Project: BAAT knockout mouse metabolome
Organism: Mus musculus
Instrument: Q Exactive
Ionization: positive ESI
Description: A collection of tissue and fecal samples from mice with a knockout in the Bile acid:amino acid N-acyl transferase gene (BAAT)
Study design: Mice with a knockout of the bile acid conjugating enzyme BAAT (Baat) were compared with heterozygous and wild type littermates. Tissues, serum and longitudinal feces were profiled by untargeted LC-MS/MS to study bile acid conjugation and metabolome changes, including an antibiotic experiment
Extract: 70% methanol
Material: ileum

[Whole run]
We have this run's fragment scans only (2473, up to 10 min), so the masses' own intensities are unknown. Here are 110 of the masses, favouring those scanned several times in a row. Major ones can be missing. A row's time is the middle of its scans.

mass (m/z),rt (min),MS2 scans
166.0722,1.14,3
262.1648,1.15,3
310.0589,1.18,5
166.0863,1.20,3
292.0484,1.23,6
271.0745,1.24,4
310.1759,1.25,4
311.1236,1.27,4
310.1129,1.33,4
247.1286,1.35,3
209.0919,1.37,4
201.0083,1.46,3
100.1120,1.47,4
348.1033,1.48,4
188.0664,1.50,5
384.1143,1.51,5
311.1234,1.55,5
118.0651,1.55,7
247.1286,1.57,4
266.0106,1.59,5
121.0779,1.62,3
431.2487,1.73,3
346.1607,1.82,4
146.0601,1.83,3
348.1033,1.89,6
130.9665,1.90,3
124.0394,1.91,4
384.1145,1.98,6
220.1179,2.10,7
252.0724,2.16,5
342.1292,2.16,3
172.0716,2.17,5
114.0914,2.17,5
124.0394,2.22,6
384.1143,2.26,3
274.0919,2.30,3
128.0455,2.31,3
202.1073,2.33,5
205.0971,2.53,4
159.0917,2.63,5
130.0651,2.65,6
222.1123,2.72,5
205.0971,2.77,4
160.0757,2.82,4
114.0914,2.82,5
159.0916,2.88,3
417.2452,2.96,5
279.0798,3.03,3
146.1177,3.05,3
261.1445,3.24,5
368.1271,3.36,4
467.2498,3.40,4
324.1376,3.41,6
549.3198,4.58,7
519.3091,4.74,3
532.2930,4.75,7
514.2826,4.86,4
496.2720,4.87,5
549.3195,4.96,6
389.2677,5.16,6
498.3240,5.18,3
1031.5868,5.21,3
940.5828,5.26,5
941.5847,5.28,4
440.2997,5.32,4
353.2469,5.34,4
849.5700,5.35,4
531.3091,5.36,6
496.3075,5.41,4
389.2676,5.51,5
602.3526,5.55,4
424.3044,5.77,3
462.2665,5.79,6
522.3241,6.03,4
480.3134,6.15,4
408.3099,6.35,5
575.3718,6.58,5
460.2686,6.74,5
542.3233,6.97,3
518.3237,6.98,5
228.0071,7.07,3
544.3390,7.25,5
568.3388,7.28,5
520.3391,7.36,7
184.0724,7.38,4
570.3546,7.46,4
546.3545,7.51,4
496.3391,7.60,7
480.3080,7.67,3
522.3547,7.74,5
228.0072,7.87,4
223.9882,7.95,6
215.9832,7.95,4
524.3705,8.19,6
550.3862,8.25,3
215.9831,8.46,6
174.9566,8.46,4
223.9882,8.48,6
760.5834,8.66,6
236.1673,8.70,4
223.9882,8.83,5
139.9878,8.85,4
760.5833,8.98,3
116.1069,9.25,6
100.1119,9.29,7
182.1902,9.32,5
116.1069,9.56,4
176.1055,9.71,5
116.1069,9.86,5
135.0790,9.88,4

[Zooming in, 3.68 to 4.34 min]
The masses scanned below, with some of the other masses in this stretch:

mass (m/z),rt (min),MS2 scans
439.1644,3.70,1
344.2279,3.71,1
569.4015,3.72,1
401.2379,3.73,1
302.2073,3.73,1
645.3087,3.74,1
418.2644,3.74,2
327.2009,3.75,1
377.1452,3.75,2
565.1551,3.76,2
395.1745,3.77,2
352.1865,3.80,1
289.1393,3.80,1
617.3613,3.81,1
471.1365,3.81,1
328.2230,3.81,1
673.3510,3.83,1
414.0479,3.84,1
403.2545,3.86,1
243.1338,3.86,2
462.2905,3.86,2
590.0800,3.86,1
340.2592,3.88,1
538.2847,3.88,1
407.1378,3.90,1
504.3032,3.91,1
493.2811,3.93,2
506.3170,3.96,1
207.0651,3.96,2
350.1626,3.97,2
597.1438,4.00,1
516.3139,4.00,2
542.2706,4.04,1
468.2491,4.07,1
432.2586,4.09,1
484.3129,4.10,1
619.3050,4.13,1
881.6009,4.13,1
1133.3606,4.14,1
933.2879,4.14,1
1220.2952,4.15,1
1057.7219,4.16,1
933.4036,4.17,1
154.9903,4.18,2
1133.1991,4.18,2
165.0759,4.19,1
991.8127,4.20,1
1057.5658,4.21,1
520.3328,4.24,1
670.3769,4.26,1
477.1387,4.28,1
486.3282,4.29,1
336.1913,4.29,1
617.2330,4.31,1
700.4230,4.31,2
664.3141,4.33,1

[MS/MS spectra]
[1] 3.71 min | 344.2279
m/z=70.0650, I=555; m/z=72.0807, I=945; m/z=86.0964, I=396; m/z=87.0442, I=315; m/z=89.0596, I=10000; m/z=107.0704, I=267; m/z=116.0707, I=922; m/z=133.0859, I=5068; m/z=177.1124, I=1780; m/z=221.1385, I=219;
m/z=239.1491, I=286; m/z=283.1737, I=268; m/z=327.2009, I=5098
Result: Best structure, with high confidence: heptaethylene glycol, OCCOCCOCCOCCOCCOCCOCCO (C14H30O8, [M+NH4]+). (p = 0.95). Likely class: Organooxygen compounds.
Assigned peaks:
- m/z 89.0596 C4H9O2+ from *CCOCCO
- m/z 133.0859 C6H13O3+ from *CCOCCOCCO
- m/z 177.1124 C8H17O4+ from *CCOCCOCCOCCO
- m/z 327.2009 C14H31O8+ (loss of NH3)
Ranked candidates for C14H30O8 [M+NH4]+:
- heptaethylene glycol, OCCOCCOCCOCCOCCOCCOCCO, p=95%
- not listed, p=5%

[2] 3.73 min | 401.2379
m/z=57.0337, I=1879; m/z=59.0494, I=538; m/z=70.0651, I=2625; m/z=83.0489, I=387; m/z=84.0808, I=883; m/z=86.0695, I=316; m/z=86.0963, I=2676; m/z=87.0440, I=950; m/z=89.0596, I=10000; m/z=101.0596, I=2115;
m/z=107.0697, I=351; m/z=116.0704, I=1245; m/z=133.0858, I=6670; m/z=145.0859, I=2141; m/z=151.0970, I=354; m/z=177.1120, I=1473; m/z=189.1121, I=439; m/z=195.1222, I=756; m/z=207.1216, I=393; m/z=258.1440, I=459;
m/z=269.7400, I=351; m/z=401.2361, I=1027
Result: By mass alone: 145.0859 C7H13O3+, 133.0858 C6H13O3+, 116.0704 C5H10NO2+, 101.0596 C5H9O2+, 89.0596 C4H9O2+, 87.0440 C4H7O2+, 86.0963 C5H12N+, 84.0808 C5H10N+, 70.0651 C4H8N+, 59.0494 C3H7O+, 57.0337 C3H5O+. Commonly read as 133.0858 (polyethylene glycol unit), 89.0596 (polyethylene glycol unit), 86.0963 (leucine or isoleucine immonium), though other structures fit.

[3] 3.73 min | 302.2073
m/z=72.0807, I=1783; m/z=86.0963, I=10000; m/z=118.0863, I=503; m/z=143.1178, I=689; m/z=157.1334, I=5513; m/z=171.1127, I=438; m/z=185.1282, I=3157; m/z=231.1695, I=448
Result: [M+H]+ of C14H27N3O4; a weak lead is Ala-Ile-Val, CCC(C)C(NC(=O)C(C)N)C(=O)NC(C(=O)O)C(C)C or something close to it. (p = 0.59).
Assigned peaks:
- m/z 72.0807 C4H10N+
- m/z 86.0963 C5H12N+
- m/z 118.0863 C5H12NO2+ (loss of C9H16N2O2)
- m/z 143.1178 C7H15N2O+ (loss of C7H13NO3)
- m/z 157.1334 C8H17N2O+ (loss of C6H11NO3)
- m/z 171.1127 C8H15N2O2+ (loss of C6H13NO2)
- m/z 185.1282 C9H17N2O2+ (loss of C5H11NO2)
- m/z 231.1695 C11H23N2O3+ (loss of C3H5NO)

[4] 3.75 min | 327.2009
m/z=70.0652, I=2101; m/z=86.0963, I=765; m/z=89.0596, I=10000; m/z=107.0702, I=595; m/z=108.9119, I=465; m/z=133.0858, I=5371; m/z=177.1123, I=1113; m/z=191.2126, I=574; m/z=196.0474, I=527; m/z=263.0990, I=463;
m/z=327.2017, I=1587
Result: Comes out with scan 1, and together they fit one molecule, C14H30O8, as [M+NH4]+ there and [M+H]+ here. Without that clue: By mass alone: 133.0858 C6H13O3+, 107.0702 C4H11O3+, 89.0596 C4H9O2+, 86.0963 C5H12N+, 70.0652 C4H8N+. Commonly read as 133.0858 (polyethylene glycol unit), 89.0596 (polyethylene glycol unit), 70.0652 (proline immonium), though other structures fit. Formula candidates: C15H27N4O4+ 0.08.

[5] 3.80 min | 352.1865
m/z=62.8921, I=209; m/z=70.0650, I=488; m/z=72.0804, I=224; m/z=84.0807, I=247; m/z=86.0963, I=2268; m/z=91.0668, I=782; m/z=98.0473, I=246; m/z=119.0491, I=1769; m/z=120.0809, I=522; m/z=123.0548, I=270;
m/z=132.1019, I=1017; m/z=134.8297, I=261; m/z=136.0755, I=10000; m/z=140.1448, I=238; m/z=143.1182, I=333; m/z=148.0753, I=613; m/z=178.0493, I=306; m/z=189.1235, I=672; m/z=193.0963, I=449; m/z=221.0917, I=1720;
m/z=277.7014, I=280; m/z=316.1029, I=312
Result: [M+H]+ of C17H25N3O5; a weak lead is Tyr-Gly-Leu, CC(C)CC(NC(=O)CNC(=O)C(N)Cc1ccc(O)cc1)C(=O)O or something close to it. (p = 0.52).
Assigned peaks:
- m/z 70.0650 C4H8N+
- m/z 86.0963 C5H12N+
- m/z 119.0491 C8H7O+
- m/z 120.0809 C8H10N+
- m/z 132.1019 C6H14NO2+
- m/z 136.0755 C8H10NO+
- m/z 148.0753 C9H10NO+
- m/z 189.1235 C8H17N2O3+ (loss of C9H9NO2)
- m/z 193.0963 C10H13N2O2+ (loss of C7H13NO3)
- m/z 221.0917 C11H13N2O3+ (loss of C6H13NO2)
Ranked candidates for C17H25N3O5 [M+H]+:
- Tyr-Gly-Leu, CC(C)CC(NC(=O)CNC(=O)C(N)Cc1ccc(O)cc1)C(=O)O, p=24%
- Tyr-Gly-Ile, CCC(C)C(NC(=O)CNC(=O)C(N)Cc1ccc(O)cc1)C(=O)O, p=7%
- not listed, p=69%

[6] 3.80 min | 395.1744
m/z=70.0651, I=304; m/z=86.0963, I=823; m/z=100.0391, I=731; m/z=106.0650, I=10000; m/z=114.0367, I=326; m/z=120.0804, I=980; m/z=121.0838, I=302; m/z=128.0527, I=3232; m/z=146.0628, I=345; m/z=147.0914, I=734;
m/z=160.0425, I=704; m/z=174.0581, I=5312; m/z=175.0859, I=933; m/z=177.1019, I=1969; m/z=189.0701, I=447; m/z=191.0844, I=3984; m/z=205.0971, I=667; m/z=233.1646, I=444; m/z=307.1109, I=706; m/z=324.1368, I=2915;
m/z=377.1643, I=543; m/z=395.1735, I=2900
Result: Ion C18H27N4O4S+, likely [M+H]+ of C18H26N4O4S; structure open. (p = 0.90). Likely class: Carboxylic acids and derivatives.
Assigned peaks:
- m/z 86.0963 C5H12N+
- m/z 100.0391 C4H6NO2+
- m/z 106.0650 C7H8N+
- m/z 120.0804 C8H10N+
- m/z 128.0527 C6H10NS+
- m/z 147.0914 C9H11N2+
- m/z 160.0425 C6H10NO2S+
- m/z 174.0581 C7H12NO2S+
- m/z 175.0859 C10H11N2O+
- m/z 177.1019 C10H13N2O+
- m/z 189.0701 C15H9+
- m/z 205.0971 C11H13N2O2+ (loss of C7H14N2O2S)
- m/z 233.1646 C14H21N2O+ (loss of C4H6N2O3S)
- m/z 307.1109 C15H19N2O3S+ (loss of C3H8N2O)
- m/z 324.1368 C15H22N3O3S+ (loss of C3H5NO)
- m/z 377.1643 C18H25N4O3S+ (loss of H2O)
- m/z 395.1735 precursor
Ranked candidates for C18H26N4O4S [M+H]+:
- CC(N)C(=O)NC(C(=O)NCC1NC(C(=O)O)C(C)(C)S1)c1ccccc1 (in silico), p=19%
- not listed, p=81%

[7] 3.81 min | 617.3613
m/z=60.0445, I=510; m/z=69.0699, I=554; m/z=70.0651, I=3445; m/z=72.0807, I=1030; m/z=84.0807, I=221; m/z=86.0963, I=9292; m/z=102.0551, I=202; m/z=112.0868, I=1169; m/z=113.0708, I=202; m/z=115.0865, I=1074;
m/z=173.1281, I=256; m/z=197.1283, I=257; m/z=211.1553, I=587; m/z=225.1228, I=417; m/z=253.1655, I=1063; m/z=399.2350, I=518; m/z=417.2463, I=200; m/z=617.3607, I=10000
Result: Ion C26H49N8O9+, likely [M+H]+ of C26H48N8O9; structure open. (p = 0.77). Likely class: Carboxylic acids and derivatives.
Assigned peaks:
- m/z 60.0445 C2H6NO+
- m/z 69.0699 C5H9+
- m/z 70.0651 C4H8N+
- m/z 72.0807 C4H10N+
- m/z 86.0963 C5H12N+
- m/z 112.0868 C5H10N3+
- m/z 115.0865 C5H11N2O+
- m/z 211.1553 C10H19N4O+
- m/z 225.1228 C11H17N2O3+
- m/z 253.1655 C12H21N4O2+
- m/z 399.2350 C17H31N6O5+
- m/z 617.3607 precursor

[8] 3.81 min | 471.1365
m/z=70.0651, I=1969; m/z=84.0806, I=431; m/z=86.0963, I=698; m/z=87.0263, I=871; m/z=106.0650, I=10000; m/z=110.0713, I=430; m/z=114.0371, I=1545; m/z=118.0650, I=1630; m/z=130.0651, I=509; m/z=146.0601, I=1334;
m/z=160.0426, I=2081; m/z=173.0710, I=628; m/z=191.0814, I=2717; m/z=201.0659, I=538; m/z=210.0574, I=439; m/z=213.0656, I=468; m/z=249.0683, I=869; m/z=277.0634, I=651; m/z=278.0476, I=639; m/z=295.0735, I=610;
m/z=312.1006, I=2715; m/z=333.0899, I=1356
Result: Ion C19H27N4O6S2+, likely [M+H]+ of C19H26N4O6S2; structure open. (p = 0.87).
Assigned peaks:
- m/z 70.0651 C4H8N+
- m/z 84.0806 C5H10N+
- m/z 86.0963 C5H12N+
- m/z 87.0263 C4H7S+
- m/z 106.0650 C7H8N+
- m/z 110.0713 C5H8N3+
- m/z 114.0371 C5H8NS+
- m/z 118.0650 C8H8N+
- m/z 130.0651 C9H8N+
- m/z 146.0601 C9H8NO+
- m/z 160.0426 C6H10NO2S+
- m/z 173.0710 C10H9N2O+
- m/z 191.0814 C10H11N2O2+
- m/z 210.0574 C10H12NO2S+
- m/z 249.0683 C12H13N2O2S+
- m/z 295.0735 C13H15N2O4S+ (loss of C6H12N2O2S)
- m/z 312.1006 C13H18N3O4S+ (loss of C6H9NO2S)
Ranked candidates for C19H26N4O6S2 [M+H]+:
- CC1(C)SC(C(NC(=O)C(N)c2ccccc2)C(=O)NC(CS)C(=O)O)NC1C(=O)O (in silico), p=19%
- not listed, p=81%

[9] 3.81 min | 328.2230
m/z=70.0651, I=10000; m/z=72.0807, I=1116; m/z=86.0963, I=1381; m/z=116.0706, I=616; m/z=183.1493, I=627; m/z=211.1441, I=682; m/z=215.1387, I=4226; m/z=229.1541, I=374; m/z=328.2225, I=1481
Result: Ion C16H30N3O4+, likely [M+H]+ of C16H29N3O4; structure open. (p = 0.99).
Assigned peaks:
- m/z 70.0651 C4H8N+
- m/z 72.0807 C4H10N+
- m/z 86.0963 C5H12N+
- m/z 116.0706 C5H10NO2+
- m/z 183.1493 C10H19N2O+ (loss of C6H11NO3)
- m/z 211.1441 C11H19N2O2+ (loss of C5H11NO2)
- m/z 215.1387 C10H19N2O3+ (loss of C6H11NO)
- m/z 328.2225 precursor
Ranked candidates for C16H29N3O4 [M+H]+:
- Ile-Pro-Val, CCC(C)C(N)C(=O)N1CCCC1C(=O)NC(C(=O)O)C(C)C, p=28%
- Leu-Pro-Val, CC(C)CC(N)C(=O)N1CCCC1C(=O)NC(C(=O)O)C(C)C, p=10%
- CCC(C)C(NC(=O)C1CCCN1C(=O)C(N)C(C)C)C(=O)O, p=3%
- not listed, p=59%

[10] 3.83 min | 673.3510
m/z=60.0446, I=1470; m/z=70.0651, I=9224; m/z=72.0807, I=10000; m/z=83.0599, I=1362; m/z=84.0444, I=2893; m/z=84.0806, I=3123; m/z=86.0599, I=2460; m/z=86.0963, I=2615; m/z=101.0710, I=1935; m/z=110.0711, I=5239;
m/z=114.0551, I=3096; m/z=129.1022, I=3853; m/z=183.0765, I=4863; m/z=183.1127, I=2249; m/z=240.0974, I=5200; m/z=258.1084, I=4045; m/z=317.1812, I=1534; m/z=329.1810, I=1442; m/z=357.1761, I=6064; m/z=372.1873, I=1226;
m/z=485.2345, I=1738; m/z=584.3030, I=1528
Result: Ion formula probably C28H49N8O11+. (p = 0.71).
Assigned peaks:
- m/z 60.0446 C2H6NO+
- m/z 70.0651 C4H8N+
- m/z 72.0807 C4H10N+
- m/z 83.0599 C4H7N2+
- m/z 84.0444 C4H6NO+
- m/z 84.0806 C5H10N+
- m/z 86.0599 C4H8NO+
- m/z 86.0963 C5H12N+
- m/z 101.0710 C4H9N2O+
- m/z 110.0711 C5H8N3+
- m/z 114.0551 C5H8NO2+
- m/z 129.1022 C6H13N2O+
- m/z 183.0765 C8H11N2O3+
- m/z 183.1127 C9H15N2O2+
- m/z 240.0974 C10H14N3O4+
- m/z 258.1084 C10H16N3O5+
- m/z 317.1812 C13H25N4O5+
- m/z 485.2345 C20H33N6O8+ (loss of C8H16N2O3)
- m/z 584.3030 C25H42N7O9+ (loss of C3H7NO2)

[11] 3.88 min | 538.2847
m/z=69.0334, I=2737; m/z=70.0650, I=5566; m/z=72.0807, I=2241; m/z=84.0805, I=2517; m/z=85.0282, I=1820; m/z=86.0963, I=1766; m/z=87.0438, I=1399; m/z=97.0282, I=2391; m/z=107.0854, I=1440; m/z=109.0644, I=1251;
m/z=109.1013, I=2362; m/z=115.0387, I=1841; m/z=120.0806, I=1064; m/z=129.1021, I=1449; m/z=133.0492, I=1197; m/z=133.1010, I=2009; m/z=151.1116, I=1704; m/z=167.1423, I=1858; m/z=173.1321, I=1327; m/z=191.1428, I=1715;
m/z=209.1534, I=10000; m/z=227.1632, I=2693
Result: The ion is C24H44NO12+. (p = 0.92).
Assigned peaks:
- m/z 69.0334 C4H5O+
- m/z 85.0282 C4H5O2+
- m/z 87.0438 C4H7O2+
- m/z 97.0282 C5H5O2+
- m/z 107.0854 C8H11+
- m/z 109.0644 C7H9O+
- m/z 109.1013 C8H13+
- m/z 115.0387 C5H7O3+
- m/z 133.0492 C5H9O4+
- m/z 133.1010 C10H13+
- m/z 151.1116 C10H15O+
- m/z 167.1423 C11H19O+
- m/z 173.1321 C13H17+
- m/z 191.1428 C13H19O+
- m/z 209.1534 C13H21O2+
- m/z 227.1632 C13H23O3+

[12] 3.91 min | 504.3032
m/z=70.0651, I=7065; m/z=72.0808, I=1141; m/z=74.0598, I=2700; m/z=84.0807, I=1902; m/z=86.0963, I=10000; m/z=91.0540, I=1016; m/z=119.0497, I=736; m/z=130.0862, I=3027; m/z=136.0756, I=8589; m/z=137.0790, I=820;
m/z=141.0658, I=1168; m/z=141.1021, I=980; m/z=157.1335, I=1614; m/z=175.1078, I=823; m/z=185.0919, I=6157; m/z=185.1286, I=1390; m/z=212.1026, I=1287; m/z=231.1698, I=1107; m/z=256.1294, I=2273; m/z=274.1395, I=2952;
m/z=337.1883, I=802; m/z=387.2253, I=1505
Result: By mass alone: 157.1335 C8H17N2O+, 141.1021 C7H13N2O+, 141.0658 C6H9N2O2+, 136.0756 C8H10NO+, 130.0862 C6H12NO2+, 91.0540 C7H7+, 86.0963 C5H12N+, 84.0807 C5H10N+, 74.0598 C3H8NO+, 72.0808 C4H10N+, 70.0651 C4H8N+. Commonly read as 136.0756 (tyrosine immonium), 86.0963 (leucine or isoleucine immonium), 84.0807 (lysine or pipecolate immonium), though other structures fit.

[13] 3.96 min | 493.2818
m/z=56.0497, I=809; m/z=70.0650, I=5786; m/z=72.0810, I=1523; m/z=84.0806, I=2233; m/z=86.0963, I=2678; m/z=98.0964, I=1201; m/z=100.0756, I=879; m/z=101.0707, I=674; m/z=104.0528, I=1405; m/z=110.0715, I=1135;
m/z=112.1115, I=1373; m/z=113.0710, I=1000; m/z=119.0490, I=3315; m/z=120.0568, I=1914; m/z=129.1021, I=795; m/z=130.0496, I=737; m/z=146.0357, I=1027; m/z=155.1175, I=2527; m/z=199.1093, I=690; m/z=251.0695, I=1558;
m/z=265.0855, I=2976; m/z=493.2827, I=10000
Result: Ion formula probably C28H37N4O4+. (p = 0.55).
Assigned peaks:
- m/z 56.0497 C3H6N+
- m/z 70.0650 C4H8N+
- m/z 72.0810 C4H10N+
- m/z 84.0806 C5H10N+
- m/z 86.0963 C5H12N+
- m/z 98.0964 C6H12N+
- m/z 100.0756 C5H10NO+
- m/z 101.0707 C4H9N2O+
- m/z 110.0715 C5H8N3+
- m/z 112.1115 C7H14N+
- m/z 113.0710 C5H9N2O+
- m/z 119.0490 C8H7O+
- m/z 120.0568 C8H8O+•
- m/z 129.1021 C6H13N2O+
- m/z 130.0496 C5H8NO3+
- m/z 155.1175 C8H15N2O+
- m/z 199.1093 C12H13N3+•
- m/z 251.0695 C16H11O3+
- m/z 265.0855 C17H13O3+
- m/z 493.2827 precursor
Ranked candidates for C28H36N4O4 [M+H]+:
- O=C1C2c3cc(ccc3OC2c2ccc(O)cc2)C2CC(O)=NCCCN1CCCCNCCCN2, p=18%
- O=C1CC2NCCCNCCCCN(CCCN1)C(=O)C=Cc1ccc(O)c(c1)Oc1ccc2cc1, p=14%
- O=C1CC2NCCCNCCCCN(CCCN1)C(=O)C1c3c(cccc32)OC1c1ccc(O)cc1, p=4%
- not listed, p=64%

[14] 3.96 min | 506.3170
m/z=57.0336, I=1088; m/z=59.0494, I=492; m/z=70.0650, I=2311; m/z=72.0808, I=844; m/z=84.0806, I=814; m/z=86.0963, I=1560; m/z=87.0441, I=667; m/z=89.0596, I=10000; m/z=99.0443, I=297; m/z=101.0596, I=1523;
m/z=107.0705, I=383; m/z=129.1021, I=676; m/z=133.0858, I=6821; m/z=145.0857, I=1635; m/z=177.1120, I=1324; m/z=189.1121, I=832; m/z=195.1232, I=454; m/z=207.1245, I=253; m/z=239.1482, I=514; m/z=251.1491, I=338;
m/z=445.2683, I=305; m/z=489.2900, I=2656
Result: The ion is C21H48NO12+. (p = 1.00).
Assigned peaks:
- m/z 57.0336 C3H5O+
- m/z 59.0494 C3H7O+
- m/z 87.0441 C4H7O2+
- m/z 89.0596 C4H9O2+
- m/z 101.0596 C5H9O2+
- m/z 133.0858 C6H13O3+
- m/z 145.0857 C7H13O3+
- m/z 177.1120 C8H17O4+
- m/z 189.1121 C9H17O4+
- m/z 195.1232 C8H19O5+
- m/z 239.1482 C10H23O6+
- m/z 489.2900 C21H45O12+ (loss of NH3)

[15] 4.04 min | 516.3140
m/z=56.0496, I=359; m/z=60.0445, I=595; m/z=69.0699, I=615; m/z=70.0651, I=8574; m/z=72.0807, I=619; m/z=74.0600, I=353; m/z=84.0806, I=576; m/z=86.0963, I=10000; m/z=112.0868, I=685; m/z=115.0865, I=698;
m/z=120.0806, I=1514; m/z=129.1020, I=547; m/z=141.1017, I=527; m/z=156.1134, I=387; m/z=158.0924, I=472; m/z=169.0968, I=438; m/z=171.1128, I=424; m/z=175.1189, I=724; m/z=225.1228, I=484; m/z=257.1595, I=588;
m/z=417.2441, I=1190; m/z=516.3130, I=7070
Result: Ion C22H42N7O7+, likely [M+H]+ of C22H41N7O7; structure open. A better scan would help confirm this. (p = 0.79).
Assigned peaks:
- m/z 60.0445 C2H6NO+
- m/z 69.0699 C5H9+
- m/z 70.0651 C4H8N+
- m/z 72.0807 C4H10N+
- m/z 84.0806 C5H10N+
- m/z 86.0963 C5H12N+
- m/z 112.0868 C5H10N3+
- m/z 115.0865 C5H11N2O+
- m/z 120.0806 C8H10N+
- m/z 129.1020 C6H13N2O+
- m/z 141.1017 C7H13N2O+
- m/z 158.0924 C6H12N3O2+
- m/z 169.0968 C8H13N2O2+
- m/z 171.1128 C8H15N2O2+
- m/z 175.1189 C6H15N4O2+
- m/z 225.1228 C11H17N2O3+
- m/z 417.2441 C17H33N6O6+ (loss of C5H9NO)
- m/z 516.3130 precursor

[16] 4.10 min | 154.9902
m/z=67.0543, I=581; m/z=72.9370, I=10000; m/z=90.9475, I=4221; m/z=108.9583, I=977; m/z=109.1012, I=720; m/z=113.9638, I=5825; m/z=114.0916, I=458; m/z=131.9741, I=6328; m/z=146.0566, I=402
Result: Reads as inorganic or metal-containing ion. (p = 0.80)

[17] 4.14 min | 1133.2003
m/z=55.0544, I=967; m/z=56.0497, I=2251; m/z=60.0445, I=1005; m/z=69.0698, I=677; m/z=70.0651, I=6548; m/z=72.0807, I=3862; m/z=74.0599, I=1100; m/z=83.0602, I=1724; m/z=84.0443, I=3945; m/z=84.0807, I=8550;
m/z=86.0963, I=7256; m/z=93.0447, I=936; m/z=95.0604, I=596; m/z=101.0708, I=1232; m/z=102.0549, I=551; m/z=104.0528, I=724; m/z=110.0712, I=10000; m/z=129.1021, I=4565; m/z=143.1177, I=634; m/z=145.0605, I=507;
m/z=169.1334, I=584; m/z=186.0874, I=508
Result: By mass alone: 169.1334 C9H17N2O+, 145.0605 C5H9N2O3+, 143.1177 C7H15N2O+, 129.1021 C6H13N2O+, 110.0712 C5H8N3+, 102.0549 C4H8NO2+, 101.0708 C4H9N2O+, 95.0604 C5H7N2+, 93.0447 C5H5N2+, 86.0963 C5H12N+, 84.0807 C5H10N+, 84.0443 C4H6NO+, 83.0602 C4H7N2+, 74.0599 C3H8NO+, 72.0807 C4H10N+, 70.0651 C4H8N+, 69.0698 C5H9+, 60.0445 C2H6NO+, 56.0497 C3H6N+, 55.0544 C4H7+. Commonly read as 110.0712 (histidine immonium), 86.0963 (leucine or isoleucine immonium), 84.0807 (lysine or pipecolate immonium), though other structures fit.

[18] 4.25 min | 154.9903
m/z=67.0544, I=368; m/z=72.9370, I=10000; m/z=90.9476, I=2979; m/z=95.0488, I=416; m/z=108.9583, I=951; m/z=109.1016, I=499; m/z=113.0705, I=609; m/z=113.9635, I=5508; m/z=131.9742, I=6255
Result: Reads as inorganic or metal-containing ion. (p = 0.80)

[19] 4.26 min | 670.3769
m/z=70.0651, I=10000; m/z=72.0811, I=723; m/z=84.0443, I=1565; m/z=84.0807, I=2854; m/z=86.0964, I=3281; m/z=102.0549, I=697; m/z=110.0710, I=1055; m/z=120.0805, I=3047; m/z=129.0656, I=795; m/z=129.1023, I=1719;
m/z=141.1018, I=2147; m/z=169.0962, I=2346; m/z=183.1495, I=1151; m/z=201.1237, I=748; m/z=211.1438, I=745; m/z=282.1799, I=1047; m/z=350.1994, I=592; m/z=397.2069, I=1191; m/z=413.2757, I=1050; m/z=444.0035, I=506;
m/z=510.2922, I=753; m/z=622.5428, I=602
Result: Ion C30H52N7O10+, likely [M+H]+ of C30H51N7O10; structure open. (p = 0.92).
Assigned peaks:
- m/z 70.0651 C4H8N+
- m/z 72.0811 C4H10N+
- m/z 84.0443 C4H6NO+
- m/z 84.0807 C5H10N+
- m/z 86.0964 C5H12N+
- m/z 102.0549 C4H8NO2+
- m/z 110.0710 C5H8N3+
- m/z 120.0805 C8H10N+
- m/z 129.0656 C5H9N2O2+
- m/z 129.1023 C6H13N2O+
- m/z 141.1018 C7H13N2O+
- m/z 169.0962 C8H13N2O2+
- m/z 183.1495 C10H19N2O+
- m/z 201.1237 C9H17N2O3+
- m/z 211.1438 C11H19N2O2+
- m/z 413.2757 C20H37N4O5+
- m/z 510.2922 C24H40N5O7+ (loss of C6H12N2O3)

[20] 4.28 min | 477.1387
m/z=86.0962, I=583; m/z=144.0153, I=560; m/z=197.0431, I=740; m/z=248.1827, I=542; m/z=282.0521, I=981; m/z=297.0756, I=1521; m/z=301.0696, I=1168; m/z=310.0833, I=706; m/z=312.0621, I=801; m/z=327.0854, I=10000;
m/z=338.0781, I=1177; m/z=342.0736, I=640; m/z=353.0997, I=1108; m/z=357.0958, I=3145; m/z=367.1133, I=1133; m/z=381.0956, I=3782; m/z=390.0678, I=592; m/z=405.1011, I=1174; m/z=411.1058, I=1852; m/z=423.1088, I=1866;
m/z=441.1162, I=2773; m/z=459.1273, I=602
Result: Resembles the [M+H]+ spectrum of Isoscoparin (COc1cc(-c2cc(=O)c3c(O)c(C4OC(CO)C(O)C(O)C4O)c(O)cc3o2)ccc1O, m/z 463.1235); the precursor differs by +CH2. Likely C23H24O11, observed as [M+H]+. Probably one more CH2 (methylated form or homolog); the site is not known. The scaffold is a hypothesis.
Assigned peaks:
- m/z 297.0756 C17H13O5+ (loss of C6H12O6)
- m/z 301.0696 C16H13O6+ (loss of C7H12O5)
- m/z 327.0854 C18H15O6+ (loss of C5H10O5)
- m/z 338.0781 C19H14O6+•
- m/z 357.0958 C19H17O7+ (loss of C4H8O4)
- m/z 381.0956 C21H17O7+
- m/z 411.1058 C22H19O8+
- m/z 441.1162 C23H21O9+ (loss of 2 H2O)
- m/z 459.1273 C23H23O10+ (loss of H2O)

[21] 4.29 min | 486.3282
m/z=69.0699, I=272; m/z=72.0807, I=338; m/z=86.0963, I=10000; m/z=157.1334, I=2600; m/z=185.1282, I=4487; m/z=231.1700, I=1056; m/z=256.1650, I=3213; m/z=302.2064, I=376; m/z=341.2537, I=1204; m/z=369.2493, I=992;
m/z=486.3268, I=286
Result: Ion C23H44N5O6+, likely [M+H]+ of C23H43N5O6; structure open. (p = 0.99).
Assigned peaks:
- m/z 86.0963 C5H12N+
- m/z 157.1334 C8H17N2O+
- m/z 185.1282 C9H17N2O2+
- m/z 231.1700 C11H23N2O3+
- m/z 256.1650 C12H22N3O3+
- m/z 341.2537 C17H33N4O3+ (loss of C6H11NO3)
- m/z 369.2493 C18H33N4O4+ (loss of C5H11NO2)
- m/z 486.3268 precursor

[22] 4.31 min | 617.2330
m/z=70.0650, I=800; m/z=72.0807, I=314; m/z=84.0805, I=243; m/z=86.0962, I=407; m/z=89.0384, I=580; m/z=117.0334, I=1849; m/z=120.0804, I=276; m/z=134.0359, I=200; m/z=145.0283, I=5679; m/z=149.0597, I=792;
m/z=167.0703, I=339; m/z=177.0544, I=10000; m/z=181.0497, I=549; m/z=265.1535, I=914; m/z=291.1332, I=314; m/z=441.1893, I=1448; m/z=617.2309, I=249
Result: Ion C30H37N2O12+, likely [M+H]+ of C30H36N2O12; structure open. (p = 0.93).
Assigned peaks:
- m/z 70.0650 C4H8N+
- m/z 86.0962 C5H12N+
- m/z 89.0384 C7H5+
- m/z 117.0334 C8H5O+
- m/z 145.0283 C9H5O2+
- m/z 149.0597 C9H9O2+
- m/z 177.0544 C10H9O3+
- m/z 181.0497 C9H9O4+
- m/z 265.1535 C14H21N2O3+
- m/z 441.1893 C25H29O7+ (loss of C5H8N2O5)
- m/z 617.2309 precursor
Ranked candidates for C30H36N2O12 [M+H]+:
- COc1cc(C=CC(=O)NCCCCNC(=O)C=Cc2ccc(OC3OC(C(=O)O)C(O)C(O)C3O)c(OC)c2)ccc1O (in silico), p=15%
- not listed, p=85%

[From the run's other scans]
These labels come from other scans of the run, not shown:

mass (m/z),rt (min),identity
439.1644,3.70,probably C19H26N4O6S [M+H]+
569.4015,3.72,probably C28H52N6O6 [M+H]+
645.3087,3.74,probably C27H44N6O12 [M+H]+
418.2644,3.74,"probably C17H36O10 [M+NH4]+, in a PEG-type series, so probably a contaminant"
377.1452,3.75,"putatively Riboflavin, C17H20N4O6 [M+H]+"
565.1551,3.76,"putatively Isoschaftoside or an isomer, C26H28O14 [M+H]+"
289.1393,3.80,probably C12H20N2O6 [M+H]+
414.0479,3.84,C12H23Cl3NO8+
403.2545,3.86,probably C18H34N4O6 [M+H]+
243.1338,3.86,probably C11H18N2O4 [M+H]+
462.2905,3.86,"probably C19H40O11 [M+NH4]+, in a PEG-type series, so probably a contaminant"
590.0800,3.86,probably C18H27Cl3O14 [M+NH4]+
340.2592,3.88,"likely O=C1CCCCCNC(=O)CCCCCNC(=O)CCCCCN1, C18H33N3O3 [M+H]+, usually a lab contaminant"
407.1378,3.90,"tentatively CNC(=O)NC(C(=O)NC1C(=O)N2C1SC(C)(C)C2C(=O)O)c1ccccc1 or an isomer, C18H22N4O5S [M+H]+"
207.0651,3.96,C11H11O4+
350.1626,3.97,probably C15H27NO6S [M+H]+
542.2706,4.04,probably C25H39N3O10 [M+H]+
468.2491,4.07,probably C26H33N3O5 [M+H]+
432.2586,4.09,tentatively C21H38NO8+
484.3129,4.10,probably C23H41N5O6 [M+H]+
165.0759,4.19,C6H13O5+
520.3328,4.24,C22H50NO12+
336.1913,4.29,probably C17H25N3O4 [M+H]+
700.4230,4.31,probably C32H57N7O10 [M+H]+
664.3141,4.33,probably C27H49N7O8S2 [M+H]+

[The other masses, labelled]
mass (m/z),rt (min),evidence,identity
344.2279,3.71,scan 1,"heptaethylene glycol, C14H30O8 [M+NH4]+, usually a lab contaminant"
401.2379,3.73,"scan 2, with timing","probably [M+H]+ of the molecule that gives 418.2644 (C17H36O10), in a PEG-type series, so probably a contaminant"
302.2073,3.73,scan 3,"tentatively Ala-Ile-Val or an isomer, C14H27N3O4 [M+H]+"
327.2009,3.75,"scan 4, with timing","probably [M+H]+ of the molecule that gives 344.2279 (heptaethylene glycol), usually a lab contaminant"
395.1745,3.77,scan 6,probably C18H26N4O4S [M+H]+
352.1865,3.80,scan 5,"tentatively Tyr-Gly-Leu or an isomer, C17H25N3O5 [M+H]+"
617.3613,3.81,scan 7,probably C26H48N8O9 [M+H]+
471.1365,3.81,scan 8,probably C19H26N4O6S2 [M+H]+
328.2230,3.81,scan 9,probably C16H29N3O4 [M+H]+
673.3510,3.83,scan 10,tentatively C28H49N8O11+
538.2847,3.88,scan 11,C24H44NO12+
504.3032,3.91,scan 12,not assigned
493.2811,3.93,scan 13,tentatively C28H37N4O4+
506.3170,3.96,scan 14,"C21H48NO12+, in a PEG-type series, so probably a contaminant"
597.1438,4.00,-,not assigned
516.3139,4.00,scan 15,probably C22H41N7O7 [M+H]+
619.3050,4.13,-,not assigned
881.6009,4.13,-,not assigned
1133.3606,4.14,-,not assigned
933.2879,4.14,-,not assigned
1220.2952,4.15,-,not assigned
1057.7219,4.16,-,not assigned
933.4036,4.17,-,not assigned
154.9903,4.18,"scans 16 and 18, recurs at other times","probably an inorganic or metal-containing ion (perhaps background, or a peak's tail)"
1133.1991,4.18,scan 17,not assigned
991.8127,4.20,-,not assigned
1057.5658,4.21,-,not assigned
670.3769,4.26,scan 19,probably C30H51N7O10 [M+H]+
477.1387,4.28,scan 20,probably C23H24O11 [M+H]+
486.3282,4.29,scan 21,probably C23H43N5O6 [M+H]+
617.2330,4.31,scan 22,probably C30H36N2O12 [M+H]+

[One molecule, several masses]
- At 3.71 min, 2 masses probably come from one molecule, heptaethylene glycol (C14H30O8), usually a lab contaminant: 344.2279 [M+NH4]+ and 327.2009 [M+H]+.
- At 3.74 min, 2 masses probably come from one molecule, C17H36O10, in a PEG-type series, so probably a contaminant: 418.2644 [M+NH4]+ and 401.2379 [M+H]+.